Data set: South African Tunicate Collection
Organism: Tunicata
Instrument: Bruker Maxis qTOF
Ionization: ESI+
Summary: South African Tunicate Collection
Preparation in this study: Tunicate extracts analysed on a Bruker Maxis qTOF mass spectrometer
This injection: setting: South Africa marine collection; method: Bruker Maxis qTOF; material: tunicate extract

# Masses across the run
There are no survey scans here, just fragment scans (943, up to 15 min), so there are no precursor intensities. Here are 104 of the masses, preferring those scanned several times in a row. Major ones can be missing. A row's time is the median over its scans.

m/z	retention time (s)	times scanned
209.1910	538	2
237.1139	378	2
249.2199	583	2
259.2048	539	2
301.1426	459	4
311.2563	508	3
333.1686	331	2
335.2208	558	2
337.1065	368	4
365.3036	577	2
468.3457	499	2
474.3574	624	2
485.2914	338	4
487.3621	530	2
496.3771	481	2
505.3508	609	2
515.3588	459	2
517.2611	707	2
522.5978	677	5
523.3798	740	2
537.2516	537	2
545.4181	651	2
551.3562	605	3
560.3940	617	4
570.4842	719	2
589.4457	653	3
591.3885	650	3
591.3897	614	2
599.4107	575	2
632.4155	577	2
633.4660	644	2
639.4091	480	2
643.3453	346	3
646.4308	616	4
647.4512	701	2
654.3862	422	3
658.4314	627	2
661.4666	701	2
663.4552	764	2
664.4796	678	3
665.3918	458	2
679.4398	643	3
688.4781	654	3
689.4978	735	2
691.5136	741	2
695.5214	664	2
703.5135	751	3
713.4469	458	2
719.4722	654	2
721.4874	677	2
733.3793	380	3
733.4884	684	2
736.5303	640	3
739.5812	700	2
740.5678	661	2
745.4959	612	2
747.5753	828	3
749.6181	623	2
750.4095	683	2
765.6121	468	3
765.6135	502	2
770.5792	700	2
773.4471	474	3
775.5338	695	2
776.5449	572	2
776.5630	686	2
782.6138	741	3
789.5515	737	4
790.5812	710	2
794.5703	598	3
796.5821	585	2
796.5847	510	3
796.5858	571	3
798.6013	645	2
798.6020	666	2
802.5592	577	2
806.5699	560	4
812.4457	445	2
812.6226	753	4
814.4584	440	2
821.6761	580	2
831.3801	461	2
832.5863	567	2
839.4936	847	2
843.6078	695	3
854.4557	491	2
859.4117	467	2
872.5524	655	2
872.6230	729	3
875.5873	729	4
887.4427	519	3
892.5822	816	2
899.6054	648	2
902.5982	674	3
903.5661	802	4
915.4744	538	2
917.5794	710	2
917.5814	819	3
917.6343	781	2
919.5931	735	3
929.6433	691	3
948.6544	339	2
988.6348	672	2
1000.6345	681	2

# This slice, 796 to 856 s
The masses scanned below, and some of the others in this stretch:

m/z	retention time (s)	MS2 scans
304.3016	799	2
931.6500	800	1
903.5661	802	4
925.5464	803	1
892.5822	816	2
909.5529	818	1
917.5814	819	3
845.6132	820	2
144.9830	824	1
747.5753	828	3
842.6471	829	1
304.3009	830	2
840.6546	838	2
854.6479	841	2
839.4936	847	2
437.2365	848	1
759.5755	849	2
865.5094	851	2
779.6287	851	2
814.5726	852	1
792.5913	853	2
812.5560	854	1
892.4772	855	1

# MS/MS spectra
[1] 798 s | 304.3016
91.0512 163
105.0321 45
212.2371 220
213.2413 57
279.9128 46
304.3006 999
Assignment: The ion is C21H38N+.

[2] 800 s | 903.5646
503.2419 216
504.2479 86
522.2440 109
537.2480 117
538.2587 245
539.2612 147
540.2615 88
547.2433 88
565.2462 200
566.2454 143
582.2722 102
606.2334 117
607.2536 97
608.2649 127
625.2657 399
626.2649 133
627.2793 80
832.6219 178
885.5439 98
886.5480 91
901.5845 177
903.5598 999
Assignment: Ion formula probably C55H75N4O7+. The call may need more than this one scan.
Ranked candidates for C55H74N4O7 [M+H]+:
C=Cc1c(C)c2cc3nc(c4c5nc(cc6[nH]c(cc1[nH]2)c(C)c6CC)C(C)=C5C(=O)OC4(O)C(=O)OC)C(CCC(=O)OCC=C(C)CCCC(C)CCCC(C)CCCC(C)C)C3C (0.10)
none of these (0.90)
Fragment ions:
m/z 522.2440 C32H32N3O4+
m/z 539.2612 C38H35O3+
m/z 547.2433 C31H35N2O7+
m/z 565.2462 C33H33N4O5+
m/z 607.2536 C35H35N4O6+
m/z 608.2649 C37H38NO7+
m/z 625.2657 C35H37N4O7+
m/z 627.2793 C35H39N4O7+
m/z 903.5598 C55H75N4O7+ (precursor)

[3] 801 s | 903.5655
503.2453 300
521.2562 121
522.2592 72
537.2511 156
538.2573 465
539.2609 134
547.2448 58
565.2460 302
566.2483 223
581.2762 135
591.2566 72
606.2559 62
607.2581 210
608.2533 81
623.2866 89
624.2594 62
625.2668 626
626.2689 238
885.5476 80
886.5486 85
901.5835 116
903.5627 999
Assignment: Ion formula probably C55H75N4O7+.
Ranked candidates for C55H74N4O7 [M+H]+:
C=Cc1c(C)c2cc3nc(c4c5nc(cc6[nH]c(cc1[nH]2)c(C)c6CC)C(C)=C5C(=O)OC4(O)C(=O)OC)C(CCC(=O)OCC=C(C)CCCC(C)CCCC(C)CCCC(C)C)C3C (0.26)
CCC1=C(C)C2=NC1=CC1=C(C)C3=C(O)C(O)(C(=O)OC)C(=C4NC(=CC5=NC(=C2)C(C(C)=O)=C5C)C(C)C4CCC(=O)OCC=C(C)CCCC(C)CCCC(C)CCCC(C)C)C3=N1 (0.13)
none of these (0.61)
Fragment ions:
m/z 522.2592 C29H36N3O6+
m/z 537.2511 C32H33N4O4+
m/z 565.2460 C33H33N4O5+
m/z 581.2762 C34H37N4O5+
m/z 591.2566 C35H35N4O5+
m/z 607.2581 C35H35N4O6+
m/z 623.2866 C36H39N4O6+
m/z 625.2668 C35H37N4O7+
m/z 885.5476 C55H73N4O6+ loss of H2O
m/z 903.5627 C55H75N4O7+ (precursor)

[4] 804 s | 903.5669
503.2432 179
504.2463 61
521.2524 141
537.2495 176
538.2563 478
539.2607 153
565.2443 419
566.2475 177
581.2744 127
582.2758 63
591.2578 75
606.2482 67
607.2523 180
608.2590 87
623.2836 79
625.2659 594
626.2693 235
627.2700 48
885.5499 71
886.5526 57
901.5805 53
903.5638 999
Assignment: Ion formula probably C55H75N4O7+. The call may need more than this one scan.
Fragment ions:
m/z 537.2495 C32H33N4O4+
m/z 565.2443 C33H33N4O5+
m/z 581.2744 C34H37N4O5+
m/z 591.2578 C35H35N4O5+
m/z 606.2482 C37H36NO7+
m/z 607.2523 C35H35N4O6+
m/z 623.2836 C36H39N4O6+
m/z 625.2659 C35H37N4O7+
m/z 885.5499 C55H73N4O6+ loss of H2O
m/z 903.5638 C55H75N4O7+ (precursor)

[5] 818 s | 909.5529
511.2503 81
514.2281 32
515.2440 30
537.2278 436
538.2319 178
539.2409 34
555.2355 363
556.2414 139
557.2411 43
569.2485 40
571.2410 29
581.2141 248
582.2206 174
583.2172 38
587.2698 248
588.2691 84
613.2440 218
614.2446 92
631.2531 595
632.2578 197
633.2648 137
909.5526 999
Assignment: Ion formula probably C55H74N4NaO6+.
Fragment ions:
m/z 555.2355 C33H32N4NaO3+
m/z 569.2485 C37H33N2O4+
m/z 581.2141 C34H30N4NaO4+
m/z 587.2698 C36H35N4O4+
m/z 588.2691 C36H39NNaO5+
m/z 613.2440 C35H34N4NaO5+
m/z 633.2648 C35H38N4NaO6+
m/z 909.5526 C55H74N4NaO6+ (precursor)

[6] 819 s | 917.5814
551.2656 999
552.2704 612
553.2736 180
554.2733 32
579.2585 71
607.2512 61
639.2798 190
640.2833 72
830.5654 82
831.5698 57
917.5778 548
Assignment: Ion formula probably C56H77N4O7+.
Ranked candidates for C56H76N4O7 [M+H]+:
C=Cc1c(C)c2cc3nc(c4c5nc(cc6[nH]c(cc1[nH]2)c(C)c6CC)C(C)=C5C(=O)OC4(OC)C(=O)OC)C(CCC(=O)OCC=C(C)CCCC(C)CCCC(C)CCCC(C)C)C3C (0.17)
C=Cc1c2[nH]c(c1C)C=C1N=C(C(=C(O)C(=O)OC)C3=NC(=CC4=NC(=C2)C(C)=C4CC)C(C)=C3C(=O)OC)C(CCC(=O)OCC=C(C)CCCC(C)CCCC(C)CCCC(C)C)C1C (0.06)
none of these (0.77)
Fragment ions:
m/z 551.2656 C33H35N4O4+
m/z 552.2704 C30H38N3O7+
m/z 579.2585 C34H35N4O5+
m/z 639.2798 C36H39N4O7+
m/z 917.5778 C56H77N4O7+ (precursor)

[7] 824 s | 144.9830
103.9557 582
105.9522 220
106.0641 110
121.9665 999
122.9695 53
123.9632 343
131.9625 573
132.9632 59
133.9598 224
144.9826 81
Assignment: Likely inorganic or metal-containing ion.

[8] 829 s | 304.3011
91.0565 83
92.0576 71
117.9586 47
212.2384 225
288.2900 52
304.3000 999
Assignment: The ion is C21H38N+.

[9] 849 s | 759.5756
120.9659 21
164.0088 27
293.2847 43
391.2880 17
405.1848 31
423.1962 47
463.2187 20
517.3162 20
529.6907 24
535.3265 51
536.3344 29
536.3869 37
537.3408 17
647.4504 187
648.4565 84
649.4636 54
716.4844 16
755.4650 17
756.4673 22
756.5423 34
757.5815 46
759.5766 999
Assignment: Ion formula probably C46H79O8+.
Fragment ions:
m/z 293.2847 C20H37O+
m/z 391.2880 C24H39O4+
m/z 517.3162 C30H45O7+
m/z 535.3265 C30H47O8+
m/z 537.3408 C30H49O8+
m/z 647.4504 C38H63O8+ loss of C8H16
m/z 649.4636 C38H65O8+ loss of C8H14
m/z 759.5766 C46H79O8+ (precursor)

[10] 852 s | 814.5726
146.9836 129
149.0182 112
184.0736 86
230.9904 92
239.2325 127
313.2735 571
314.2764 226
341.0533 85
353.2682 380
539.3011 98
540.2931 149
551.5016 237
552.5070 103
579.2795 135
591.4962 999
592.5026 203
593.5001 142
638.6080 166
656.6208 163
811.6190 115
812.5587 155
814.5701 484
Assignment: Ion formula probably C46H82NNaO7P+. Another ion of the same compound would help confirm this.

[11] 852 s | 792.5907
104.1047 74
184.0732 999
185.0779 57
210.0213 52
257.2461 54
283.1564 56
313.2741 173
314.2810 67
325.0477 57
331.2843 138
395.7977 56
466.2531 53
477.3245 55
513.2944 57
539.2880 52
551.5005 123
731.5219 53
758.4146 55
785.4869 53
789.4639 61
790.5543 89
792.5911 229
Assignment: Level 3: PC O-38:6 | C46H82NO7P | [M+H]+. Sum composition; the individual chains are not resolved.
Fragment ions:
m/z 184.0732 C5H15NO4P+
m/z 257.2461 C16H33O2+
m/z 313.2741 C19H37O3+
m/z 331.2843 C19H39O4+
m/z 513.2944 C27H46O7P+
m/z 792.5911 C46H83NO7P+ (precursor)

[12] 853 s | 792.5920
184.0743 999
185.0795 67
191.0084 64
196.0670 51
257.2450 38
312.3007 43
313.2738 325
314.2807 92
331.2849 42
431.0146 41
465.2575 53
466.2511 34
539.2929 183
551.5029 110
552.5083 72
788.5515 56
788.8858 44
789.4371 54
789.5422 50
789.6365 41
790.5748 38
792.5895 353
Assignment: ether phosphatidylcholine; PC O-38:6; C46H82NO7P; [M+H]+. Only the total of carbons and double bonds is known.
Fragment ions:
m/z 184.0743 C5H15NO4P+
m/z 313.2738 C19H37O3+
m/z 331.2849 C19H39O4+
m/z 551.5029 C35H67O4+
m/z 792.5895 C46H83NO7P+ (precursor)

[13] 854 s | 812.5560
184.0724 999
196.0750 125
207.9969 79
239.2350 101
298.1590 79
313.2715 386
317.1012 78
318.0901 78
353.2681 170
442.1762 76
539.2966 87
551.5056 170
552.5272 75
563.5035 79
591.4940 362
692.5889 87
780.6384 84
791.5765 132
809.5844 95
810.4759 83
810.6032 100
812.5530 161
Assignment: Precursor ion composition C41H82NO12S+; no structure assigned.
Fragment ions:
m/z 196.0750 C13H10NO+
m/z 298.1590 C22H20N+
m/z 353.2681 C21H37O4+
m/z 442.1762 C17H32NO10S+
m/z 551.5056 C35H67O4+
m/z 563.5035 C36H67O4+
m/z 812.5530 C41H82NO12S+ (precursor)

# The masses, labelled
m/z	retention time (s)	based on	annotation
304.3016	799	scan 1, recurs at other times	probably C21H38N+ (perhaps background, or a peak's tail)
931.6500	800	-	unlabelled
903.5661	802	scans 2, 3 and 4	tentatively C55H75N4O7+
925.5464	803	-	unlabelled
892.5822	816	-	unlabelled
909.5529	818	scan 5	tentatively C55H74N4NaO6+
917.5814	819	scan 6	tentatively C56H77N4O7+
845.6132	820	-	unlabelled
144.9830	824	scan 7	probably an inorganic or metal-containing ion
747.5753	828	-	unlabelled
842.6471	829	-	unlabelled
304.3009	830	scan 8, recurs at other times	probably C21H38N+ (perhaps background, or a peak's tail)
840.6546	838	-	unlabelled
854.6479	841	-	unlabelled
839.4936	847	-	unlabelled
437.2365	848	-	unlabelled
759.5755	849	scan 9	tentatively C46H79O8+
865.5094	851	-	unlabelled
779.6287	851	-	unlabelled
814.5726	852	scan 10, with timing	probably [M+Na]+ of the molecule that gives 792.5913 (PC O-38:6)
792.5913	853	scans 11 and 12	PC O-38:6, C46H82NO7P [M+H]+
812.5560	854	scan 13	C41H82NO12S+
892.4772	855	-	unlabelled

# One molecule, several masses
- At 853 s, 2 masses probably come from one molecule, PC O-38:6 (C46H82NO7P): 792.5913 [M+H]+ and 814.5726 [M+Na]+.